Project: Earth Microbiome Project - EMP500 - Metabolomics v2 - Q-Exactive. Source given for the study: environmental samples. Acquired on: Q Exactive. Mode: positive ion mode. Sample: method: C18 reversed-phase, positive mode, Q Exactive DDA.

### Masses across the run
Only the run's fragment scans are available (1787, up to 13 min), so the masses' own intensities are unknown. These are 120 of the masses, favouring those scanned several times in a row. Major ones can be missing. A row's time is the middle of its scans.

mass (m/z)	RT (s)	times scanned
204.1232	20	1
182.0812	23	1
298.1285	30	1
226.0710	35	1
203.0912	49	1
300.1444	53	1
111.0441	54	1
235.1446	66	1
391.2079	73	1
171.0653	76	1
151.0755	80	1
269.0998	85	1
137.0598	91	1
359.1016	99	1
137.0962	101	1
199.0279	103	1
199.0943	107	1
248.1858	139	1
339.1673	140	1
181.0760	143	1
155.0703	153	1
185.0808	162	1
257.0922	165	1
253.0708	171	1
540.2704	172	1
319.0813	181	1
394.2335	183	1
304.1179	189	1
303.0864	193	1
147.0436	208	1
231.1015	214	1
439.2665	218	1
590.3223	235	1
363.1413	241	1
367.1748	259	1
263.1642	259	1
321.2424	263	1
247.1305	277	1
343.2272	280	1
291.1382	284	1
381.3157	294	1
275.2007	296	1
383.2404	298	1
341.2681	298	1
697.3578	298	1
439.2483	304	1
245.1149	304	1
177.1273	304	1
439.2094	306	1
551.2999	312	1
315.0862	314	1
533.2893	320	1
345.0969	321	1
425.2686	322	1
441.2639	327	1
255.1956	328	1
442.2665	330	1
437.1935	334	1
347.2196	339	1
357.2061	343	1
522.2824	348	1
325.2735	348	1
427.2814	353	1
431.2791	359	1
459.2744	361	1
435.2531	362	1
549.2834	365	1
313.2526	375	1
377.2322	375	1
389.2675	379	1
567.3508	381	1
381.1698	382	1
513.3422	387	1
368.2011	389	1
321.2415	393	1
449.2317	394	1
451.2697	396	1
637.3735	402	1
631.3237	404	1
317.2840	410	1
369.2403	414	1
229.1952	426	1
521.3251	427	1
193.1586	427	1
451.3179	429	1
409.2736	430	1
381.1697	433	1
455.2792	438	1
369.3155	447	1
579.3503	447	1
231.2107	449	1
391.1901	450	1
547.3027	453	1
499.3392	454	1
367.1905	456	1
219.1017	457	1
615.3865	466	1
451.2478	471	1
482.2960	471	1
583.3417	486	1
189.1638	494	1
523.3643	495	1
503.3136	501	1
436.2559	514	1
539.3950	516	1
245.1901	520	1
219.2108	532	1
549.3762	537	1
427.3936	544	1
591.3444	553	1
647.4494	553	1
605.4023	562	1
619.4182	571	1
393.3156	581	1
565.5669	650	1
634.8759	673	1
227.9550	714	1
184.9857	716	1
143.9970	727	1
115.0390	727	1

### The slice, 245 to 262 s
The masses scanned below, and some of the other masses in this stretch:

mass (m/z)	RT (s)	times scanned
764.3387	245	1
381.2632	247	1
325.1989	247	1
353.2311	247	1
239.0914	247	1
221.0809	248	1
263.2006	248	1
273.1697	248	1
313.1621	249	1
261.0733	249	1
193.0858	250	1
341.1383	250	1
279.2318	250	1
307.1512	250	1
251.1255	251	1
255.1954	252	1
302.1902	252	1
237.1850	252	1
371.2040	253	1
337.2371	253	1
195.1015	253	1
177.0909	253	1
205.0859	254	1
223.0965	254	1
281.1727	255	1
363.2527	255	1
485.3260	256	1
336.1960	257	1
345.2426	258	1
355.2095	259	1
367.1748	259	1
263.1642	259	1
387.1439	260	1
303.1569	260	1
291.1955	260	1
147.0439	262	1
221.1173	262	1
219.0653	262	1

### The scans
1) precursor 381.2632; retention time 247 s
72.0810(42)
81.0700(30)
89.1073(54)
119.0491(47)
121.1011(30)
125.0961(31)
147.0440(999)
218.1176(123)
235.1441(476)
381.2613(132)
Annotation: Ion formula probably C22H37O5+. This ion alone may not settle the call.
Fragment ions:
  119.0491 C8H7O+
  147.0440 C9H7O2+
  381.2613 precursor

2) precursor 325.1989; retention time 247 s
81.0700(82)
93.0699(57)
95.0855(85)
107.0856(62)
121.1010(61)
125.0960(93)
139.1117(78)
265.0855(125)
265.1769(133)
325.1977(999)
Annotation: Ion formula probably C16H30NaO5+. This spectrum alone may not be enough to confirm it.
Fragment ions:
  81.0700 C6H9+
  93.0699 C7H9+
  95.0855 C7H11+
  107.0856 C8H11+
  125.0960 C8H13O+
  139.1117 C9H15O+
  265.1769 C14H26NaO3+ (loss of C2H4O2)
  325.1977 precursor

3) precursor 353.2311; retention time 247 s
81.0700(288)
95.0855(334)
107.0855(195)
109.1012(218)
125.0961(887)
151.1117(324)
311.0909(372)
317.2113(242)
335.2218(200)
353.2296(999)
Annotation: Small ions: 151.1117 C10H15O+, 125.0961 C8H13O+, 109.1012 C8H13+, 107.0855 C8H11+, 95.0855 C7H11+, 81.0700 C6H9+. Formula: undetermined. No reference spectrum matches.

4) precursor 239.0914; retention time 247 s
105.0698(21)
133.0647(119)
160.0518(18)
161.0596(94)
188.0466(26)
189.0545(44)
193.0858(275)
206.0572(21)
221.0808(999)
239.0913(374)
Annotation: Likely formula C12H14O5 ([M+H]+, ion C12H15O5+).
Structure candidates for C12H14O5 [M+H]+, most likely first:
  COc1cc2c(c(O)c1OC)C(=O)OC(C)C2, p=0.17
  COc1cc2c(c(OC)c1O)C(=O)OC(C)C2 (in silico), p=0.07
  other, p=0.76
Fragment ions:
  133.0647 C9H9O+
  161.0596 C10H9O2+ (loss of C2H6O3)
  189.0545 C11H9O3+
  193.0858 C11H13O3+ (loss of CH2O2)
  221.0808 C12H13O4+ (loss of H2O)
  239.0913 precursor

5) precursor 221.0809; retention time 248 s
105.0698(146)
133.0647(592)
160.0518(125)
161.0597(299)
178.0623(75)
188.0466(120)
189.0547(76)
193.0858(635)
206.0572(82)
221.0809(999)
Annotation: Comes out with scan 4, and together they fit one molecule, C12H14O5, as [M+H]+ there and [M+H-H2O]+ here. That would make the ion C12H13O4+.
Fragment ions:
  105.0698 C8H9+
  133.0647 C9H9O+ (loss of C3H4O3)
  160.0518 C10H8O2+•
  161.0597 C10H9O2+ (loss of C2H4O2)
  178.0623 C10H10O3+•
  188.0466 C11H8O3+•
  189.0547 C11H9O3+ (loss of CH4O)
  193.0858 C11H13O3+ (loss of CO)
  206.0572 C11H10O4+•
  221.0809 precursor

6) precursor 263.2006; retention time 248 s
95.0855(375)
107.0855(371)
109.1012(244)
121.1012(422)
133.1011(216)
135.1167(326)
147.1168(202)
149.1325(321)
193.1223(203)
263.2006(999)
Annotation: The ion is C17H27O2+.
Fragment ions:
  95.0855 C7H11+
  107.0855 C8H11+
  109.1012 C8H13+
  147.1168 C11H15+
  149.1325 C11H17+
  193.1223 C12H17O2+ (loss of C5H10)
  263.2006 precursor

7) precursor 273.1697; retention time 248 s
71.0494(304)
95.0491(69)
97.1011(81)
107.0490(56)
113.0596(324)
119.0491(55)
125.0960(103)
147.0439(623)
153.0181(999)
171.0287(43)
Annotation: Ion formula probably C14H25O5+.
Fragment ions:
  71.0494 C4H7O+
  95.0491 C6H7O+
  97.1011 C7H13+
  107.0490 C7H7O+
  113.0596 C6H9O2+
  119.0491 C8H7O+
  125.0960 C8H13O+
  147.0439 C9H7O2+

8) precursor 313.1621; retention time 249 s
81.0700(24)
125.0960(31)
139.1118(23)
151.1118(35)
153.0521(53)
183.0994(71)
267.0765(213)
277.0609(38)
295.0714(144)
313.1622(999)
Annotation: Small ions: 151.1118 C10H15O+, 139.1118 C9H15O+, 125.0960 C8H13O+, 81.0700 C6H9+. Formula: undetermined. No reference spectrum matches.

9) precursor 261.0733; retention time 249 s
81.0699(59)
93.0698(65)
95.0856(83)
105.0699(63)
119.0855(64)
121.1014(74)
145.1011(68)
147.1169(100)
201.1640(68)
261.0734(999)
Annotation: Elutes with scan 4, and the two masses fit one molecule, C12H14O5, as [M+H]+ there and [M+Na]+ here. The ion is then C12H14NaO5+.
Fragment ions:
  81.0699 C6H9+
  93.0698 C7H9+
  95.0856 C7H11+
  105.0699 C8H9+
  119.0855 C9H11+
  261.0734 precursor

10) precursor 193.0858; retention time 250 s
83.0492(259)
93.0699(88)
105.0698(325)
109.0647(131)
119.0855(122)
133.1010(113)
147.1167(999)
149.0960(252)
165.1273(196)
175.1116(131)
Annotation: The ion is C11H13O3+. Possibly formed in the source.

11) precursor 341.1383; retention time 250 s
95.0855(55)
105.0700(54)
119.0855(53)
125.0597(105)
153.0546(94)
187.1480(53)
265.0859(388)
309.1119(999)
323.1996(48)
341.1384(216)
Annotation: The ion is C20H21O5+. A better scan would help confirm this.
Fragment ions:
  95.0855 C7H11+
  105.0700 C8H9+
  119.0855 C9H11+
  125.0597 C7H9O2+
  153.0546 C8H9O3+
  265.0859 C17H13O3+ (loss of C3H8O2)
  309.1119 C19H17O4+ (loss of CH4O)
  341.1384 precursor

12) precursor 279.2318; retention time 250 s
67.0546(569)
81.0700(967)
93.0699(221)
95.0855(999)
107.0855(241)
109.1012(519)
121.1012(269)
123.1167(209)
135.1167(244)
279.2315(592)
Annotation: The ion is C18H31O2+. Likely class: Fatty Acyls.
Fragment ions:
  67.0546 C5H7+
  81.0700 C6H9+
  93.0699 C7H9+
  95.0855 C7H11+
  107.0855 C8H11+
  109.1012 C8H13+
  123.1167 C9H15+
  279.2315 precursor

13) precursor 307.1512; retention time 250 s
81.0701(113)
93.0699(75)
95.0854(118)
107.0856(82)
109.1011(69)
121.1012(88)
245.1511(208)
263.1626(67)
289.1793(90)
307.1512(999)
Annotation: Likely formula C15H24O5 ([M+Na]+, ion C15H24NaO5+).
Fragment ions:
  81.0701 C6H9+
  93.0699 C7H9+
  95.0854 C7H11+
  107.0856 C8H11+
  109.1011 C8H13+
  245.1511 C14H22NaO2+ (loss of CH2O3)
  263.1626 C14H24NaO3+ (loss of CO2)
  307.1512 precursor

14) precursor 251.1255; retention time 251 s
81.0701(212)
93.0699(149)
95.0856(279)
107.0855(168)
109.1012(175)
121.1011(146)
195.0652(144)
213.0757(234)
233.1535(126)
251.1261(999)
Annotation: Ion formula probably C12H20NaO4+.
Fragment ions:
  81.0701 C6H9+
  93.0699 C7H9+
  95.0856 C7H11+
  107.0855 C8H11+
  109.1012 C8H13+
  251.1261 precursor

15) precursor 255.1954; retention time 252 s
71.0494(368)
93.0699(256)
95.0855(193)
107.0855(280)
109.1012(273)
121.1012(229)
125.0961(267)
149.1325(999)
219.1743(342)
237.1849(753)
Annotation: The ion is C15H27O3+.
Fragment ions:
  71.0494 C4H7O+
  93.0699 C7H9+
  95.0855 C7H11+
  107.0855 C8H11+
  109.1012 C8H13+
  125.0961 C8H13O+
  149.1325 C11H17+
  219.1743 C15H23O+ (loss of 2 H2O)
  237.1849 C15H25O2+ (loss of H2O)

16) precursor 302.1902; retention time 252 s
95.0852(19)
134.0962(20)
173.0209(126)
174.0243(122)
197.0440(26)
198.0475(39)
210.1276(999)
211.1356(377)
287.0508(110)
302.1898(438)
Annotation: Likely formula C22H23N ([M+H]+, ion C22H24N+).
Structure candidates, most likely first:
  N,N-dibenzyl-3,4-dimethylaniline, Cc1ccc(N(Cc2ccccc2)Cc2ccccc2)cc1C as [M+H]+, p=0.05
  N,N-dibenzyl-3,5-dimethylaniline, Cc1cc(C)cc(N(Cc2ccccc2)Cc2ccccc2)c1 as [M+H]+, p=0.04
  benzyl-(2-benzylphenyl)-dimethylazanium, C[N+](C)(Cc1ccccc1)c1ccccc1Cc1ccccc1 as [M]+, p=0.03
  other, p=0.88
Fragment ions:
  210.1276 C15H16N+ (loss of C7H8)
  211.1356 C15H17N+•
  302.1898 precursor

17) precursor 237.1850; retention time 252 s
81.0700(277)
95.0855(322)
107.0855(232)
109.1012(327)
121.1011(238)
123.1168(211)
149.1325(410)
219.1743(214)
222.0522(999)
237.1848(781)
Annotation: Likely formula C15H24O2 ([M+H]+, ion C15H25O2+).
Fragment ions:
  81.0700 C6H9+
  95.0855 C7H11+
  107.0855 C8H11+
  109.1012 C8H13+
  123.1168 C9H15+
  149.1325 C11H17+ (loss of C4H8O2)
  219.1743 C15H23O+ (loss of H2O)
  237.1848 precursor

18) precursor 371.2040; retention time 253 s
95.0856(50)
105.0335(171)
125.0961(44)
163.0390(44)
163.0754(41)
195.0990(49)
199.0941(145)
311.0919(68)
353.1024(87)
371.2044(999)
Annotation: Likely formula C17H32O7 ([M+Na]+, ion C17H32NaO7+). A better scan would help confirm this.
Fragment ions:
  95.0856 C7H11+
  105.0335 C7H5O+
  125.0961 C8H13O+
  163.0390 C9H7O3+
  163.0754 C10H11O2+
  195.0990 C9H16NaO3+
  199.0941 C8H16NaO4+
  371.2044 precursor

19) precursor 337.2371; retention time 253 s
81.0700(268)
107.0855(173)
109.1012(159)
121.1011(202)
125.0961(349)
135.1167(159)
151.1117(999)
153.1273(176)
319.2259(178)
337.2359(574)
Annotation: The ion is C20H33O4+.
Fragment ions:
  81.0700 C6H9+
  107.0855 C8H11+
  109.1012 C8H13+
  125.0961 C8H13O+
  151.1117 C10H15O+
  153.1273 C10H17O+
  319.2259 C20H31O3+ (loss of H2O)
  337.2359 precursor

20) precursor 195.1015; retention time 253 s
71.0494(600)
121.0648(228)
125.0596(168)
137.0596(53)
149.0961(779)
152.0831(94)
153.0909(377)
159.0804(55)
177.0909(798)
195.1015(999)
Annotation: The ion is C11H15O3+.
Fragment ions:
  71.0494 C4H7O+
  121.0648 C8H9O+ (loss of C3H6O2)
  125.0596 C7H9O2+ (loss of C4H6O)
  137.0596 C8H9O2+ (loss of C3H6O)
  149.0961 C10H13O+ (loss of CH2O2)
  152.0831 C9H12O2+•
  153.0909 C9H13O2+ (loss of C2H2O)
  159.0804 C11H11O+ (loss of 2 H2O)
  177.0909 C11H13O2+ (loss of H2O)
  195.1015 precursor

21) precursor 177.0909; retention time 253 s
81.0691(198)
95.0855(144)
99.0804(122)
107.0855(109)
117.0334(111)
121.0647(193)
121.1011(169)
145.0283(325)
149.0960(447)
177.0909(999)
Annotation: The ion is C11H13O2+.
Fragment ions:
  81.0691 C6H9+ (loss of C5H4O2)
  95.0855 C7H11+ (loss of C4H2O2)
  107.0855 C8H11+ (loss of C3H2O2)
  117.0334 C8H5O+ (loss of C3H8O)
  121.0647 C8H9O+ (loss of C3H4O)
  149.0960 C10H13O+ (loss of CO)
  177.0909 precursor

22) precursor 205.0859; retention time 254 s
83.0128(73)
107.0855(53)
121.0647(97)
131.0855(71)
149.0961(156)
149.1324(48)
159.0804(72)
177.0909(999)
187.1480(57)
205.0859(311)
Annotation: The ion is C12H13O3+.
Fragment ions:
  83.0128 C4H3O2+
  107.0855 C8H11+ (loss of C4H2O3)
  121.0647 C8H9O+ (loss of C4H4O2)
  131.0855 C10H11+ (loss of C2H2O3)
  149.0961 C10H13O+ (loss of C2O2)
  159.0804 C11H11O+ (loss of CH2O2)
  177.0909 C11H13O2+ (loss of CO)
  205.0859 precursor

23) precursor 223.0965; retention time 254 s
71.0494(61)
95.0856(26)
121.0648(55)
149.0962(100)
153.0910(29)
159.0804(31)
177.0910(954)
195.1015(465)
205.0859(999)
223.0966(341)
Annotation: Likely formula C12H14O4 ([M+H]+, ion C12H15O4+).
Fragment ions:
  71.0494 C4H7O+
  121.0648 C8H9O+
  149.0962 C10H13O+ (loss of C2H2O3)
  177.0910 C11H13O2+ (loss of CH2O2)
  195.1015 C11H15O3+ (loss of CO)
  205.0859 C12H13O3+ (loss of H2O)
  223.0966 precursor

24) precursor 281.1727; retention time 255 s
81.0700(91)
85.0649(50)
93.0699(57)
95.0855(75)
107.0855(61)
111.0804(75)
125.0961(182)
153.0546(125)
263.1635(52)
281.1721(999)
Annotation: Ion formula probably C14H26NaO4+. This spectrum alone may not be enough to confirm it.
Fragment ions:
  81.0700 C6H9+
  85.0649 C5H9O+
  93.0699 C7H9+
  95.0855 C7H11+
  107.0855 C8H11+
  111.0804 C7H11O+
  125.0961 C8H13O+
  281.1721 precursor

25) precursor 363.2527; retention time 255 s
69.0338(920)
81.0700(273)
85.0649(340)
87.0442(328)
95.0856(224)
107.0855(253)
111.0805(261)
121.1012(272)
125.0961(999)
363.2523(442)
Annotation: The ion is C22H35O4+.
Fragment ions:
  69.0338 C4H5O+
  81.0700 C6H9+
  85.0649 C5H9O+
  87.0442 C4H7O2+
  95.0856 C7H11+
  107.0855 C8H11+
  111.0805 C7H11O+
  125.0961 C8H13O+
  363.2523 precursor

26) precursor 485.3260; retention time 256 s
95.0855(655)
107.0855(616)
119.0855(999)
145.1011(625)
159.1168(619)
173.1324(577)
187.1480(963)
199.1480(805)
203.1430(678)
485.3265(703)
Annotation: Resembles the [M+H-H2O]+ spectrum of Asiatic Acid (CC1CCC2(C(=O)O)CCC3(C)C(=CCC4C5(C)CC(O)C(O)C(C)(CO)C5CCC43C)C2C1C, m/z 471.3469); the precursor differs by +O -H2. That gives C30H45O5+. Probably CH2 oxidized to a carbonyl; the site is not known. The scaffold is a hypothesis.
Fragment ions:
  95.0855 C7H11+
  107.0855 C8H11+
  119.0855 C9H11+
  145.1011 C11H13+
  159.1168 C12H15+
  173.1324 C13H17+
  187.1480 C14H19+
  199.1480 C15H19+
  203.1430 C14H19O+
  485.3265 precursor

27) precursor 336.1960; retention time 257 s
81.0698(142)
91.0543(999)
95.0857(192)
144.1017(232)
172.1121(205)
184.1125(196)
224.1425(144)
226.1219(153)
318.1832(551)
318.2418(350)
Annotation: Small ions: 172.1121 C12H14N+, 144.1017 C7H14NO2+, 95.0857 C7H11+, 91.0543 C7H7+, 81.0698 C6H9+. Formula: undetermined. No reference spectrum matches.

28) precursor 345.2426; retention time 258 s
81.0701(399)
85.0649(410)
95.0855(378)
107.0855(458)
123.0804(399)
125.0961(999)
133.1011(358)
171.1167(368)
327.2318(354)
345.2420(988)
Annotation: The ion is C22H33O3+.
Fragment ions:
  81.0701 C6H9+
  85.0649 C5H9O+
  95.0855 C7H11+
  107.0855 C8H11+
  123.0804 C8H11O+
  125.0961 C8H13O+
  171.1167 C13H15+
  327.2318 C22H31O2+ (loss of H2O)
  345.2420 precursor

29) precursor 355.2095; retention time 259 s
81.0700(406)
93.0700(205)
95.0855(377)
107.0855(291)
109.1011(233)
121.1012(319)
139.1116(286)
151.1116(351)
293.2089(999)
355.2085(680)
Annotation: Small ions: 151.1116 C10H15O+, 139.1116 C9H15O+, 109.1011 C8H13+, 107.0855 C8H11+, 95.0855 C7H11+, 93.0700 C7H9+, 81.0700 C6H9+. Tentative formulas, best first: C17H32NaO6+, score 0.11. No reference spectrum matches.

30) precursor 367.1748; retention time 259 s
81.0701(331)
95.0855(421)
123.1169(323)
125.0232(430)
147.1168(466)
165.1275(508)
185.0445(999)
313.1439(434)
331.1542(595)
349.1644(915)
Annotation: The ion is C19H27O7+.
Fragment ions:
  81.0701 C6H9+
  95.0855 C7H11+
  123.1169 C9H15+
  125.0232 C6H5O3+
  147.1168 C11H15+
  165.1275 C11H17O+
  185.0445 C8H9O5+
  313.1439 C19H21O4+ (loss of 3 H2O)
  331.1542 C19H23O5+ (loss of 2 H2O)
  349.1644 C19H25O6+ (loss of H2O)

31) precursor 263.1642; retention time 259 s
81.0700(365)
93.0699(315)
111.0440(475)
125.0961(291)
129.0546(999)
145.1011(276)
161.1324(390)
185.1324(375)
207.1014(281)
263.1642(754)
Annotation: The ion is C16H23O3+.
Fragment ions:
  81.0700 C6H9+
  93.0699 C7H9+
  111.0440 C6H7O2+
  125.0961 C8H13O+
  129.0546 C6H9O3+
  145.1011 C11H13+
  161.1324 C12H17+
  185.1324 C14H17+ (loss of C2H6O3)
  207.1014 C12H15O3+ (loss of C4H8)
  263.1642 precursor

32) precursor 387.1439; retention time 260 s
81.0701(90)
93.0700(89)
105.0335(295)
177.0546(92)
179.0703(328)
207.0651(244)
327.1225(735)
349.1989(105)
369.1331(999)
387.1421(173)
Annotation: Ion formula probably C21H23O7+.
Fragment ions:
  81.0701 C6H9+
  93.0700 C7H9+
  105.0335 C7H5O+
  177.0546 C10H9O3+
  179.0703 C10H11O3+
  207.0651 C11H11O4+
  327.1225 C19H19O5+ (loss of C2H4O2)
  369.1331 C21H21O6+ (loss of H2O)
  387.1421 precursor

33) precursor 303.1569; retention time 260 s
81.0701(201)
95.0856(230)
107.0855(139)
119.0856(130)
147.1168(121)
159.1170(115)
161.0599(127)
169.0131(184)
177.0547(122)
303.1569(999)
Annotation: Ion formula probably C16H24NaO4+.
Fragment ions:
  81.0701 C6H9+
  95.0856 C7H11+
  107.0855 C8H11+
  119.0856 C9H11+
  147.1168 C11H15+
  159.1170 C12H15+
  161.0599 C10H9O2+
  177.0547 C10H9O3+
  303.1569 precursor

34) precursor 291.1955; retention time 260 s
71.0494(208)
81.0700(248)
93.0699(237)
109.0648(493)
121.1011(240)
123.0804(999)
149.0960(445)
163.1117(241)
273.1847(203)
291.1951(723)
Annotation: The ion is C18H27O3+.
Fragment ions:
  71.0494 C4H7O+
  81.0700 C6H9+
  93.0699 C7H9+
  109.0648 C7H9O+
  123.0804 C8H11O+
  149.0960 C10H13O+
  163.1117 C11H15O+
  273.1847 C18H25O2+ (loss of H2O)
  291.1951 precursor

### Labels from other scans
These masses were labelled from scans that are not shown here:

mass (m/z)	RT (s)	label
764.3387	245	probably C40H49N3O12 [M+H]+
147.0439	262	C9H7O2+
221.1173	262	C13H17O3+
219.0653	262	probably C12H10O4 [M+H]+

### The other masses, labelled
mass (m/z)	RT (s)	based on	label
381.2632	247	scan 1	tentatively C22H37O5+
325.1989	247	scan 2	tentatively C16H30NaO5+
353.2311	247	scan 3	unassigned
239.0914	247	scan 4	probably C12H14O5 [M+H]+
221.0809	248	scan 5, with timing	probably [M+H-H2O]+ of the molecule that gives 239.0914 (C12H14O5)
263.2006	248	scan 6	C17H27O2+
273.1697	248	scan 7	tentatively C14H25O5+
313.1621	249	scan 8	unassigned
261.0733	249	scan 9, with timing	probably [M+Na]+ of the molecule that gives 239.0914 (C12H14O5)
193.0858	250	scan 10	probably C11H13O3+
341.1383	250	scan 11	probably C20H21O5+
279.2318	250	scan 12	C18H31O2+
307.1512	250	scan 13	probably C15H24O5 [M+Na]+
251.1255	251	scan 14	tentatively C12H20NaO4+
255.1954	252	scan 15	C15H27O3+
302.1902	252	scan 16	probably C22H23N [M+H]+
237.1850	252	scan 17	probably C15H24O2 [M+H]+
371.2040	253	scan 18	probably C17H32O7 [M+Na]+
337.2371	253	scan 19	C20H33O4+
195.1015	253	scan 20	C11H15O3+
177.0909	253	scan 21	C11H13O2+
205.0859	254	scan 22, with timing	probably [M+H-H2O]+ of the molecule that gives 223.0965 (C12H14O4)
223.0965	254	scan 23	probably C12H14O4 [M+H]+
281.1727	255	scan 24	tentatively C14H26NaO4+
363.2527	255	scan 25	C22H35O4+
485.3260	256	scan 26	C30H45O5+
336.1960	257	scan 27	unassigned
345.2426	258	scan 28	C22H33O3+
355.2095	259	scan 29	unassigned
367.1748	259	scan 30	C19H27O7+
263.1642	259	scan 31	C16H23O3+
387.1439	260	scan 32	tentatively C21H23O7+
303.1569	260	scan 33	tentatively C16H24NaO4+
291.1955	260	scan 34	C18H27O3+

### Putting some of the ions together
- At 247 s, 3 masses probably come from one molecule, C12H14O5: 239.0914 [M+H]+, 261.0733 [M+Na]+ and 221.0809 [M+H-H2O]+.
- At 254 s, 2 masses probably come from one molecule, C12H14O4: 223.0965 [M+H]+ and 205.0859 [M+H-H2O]+.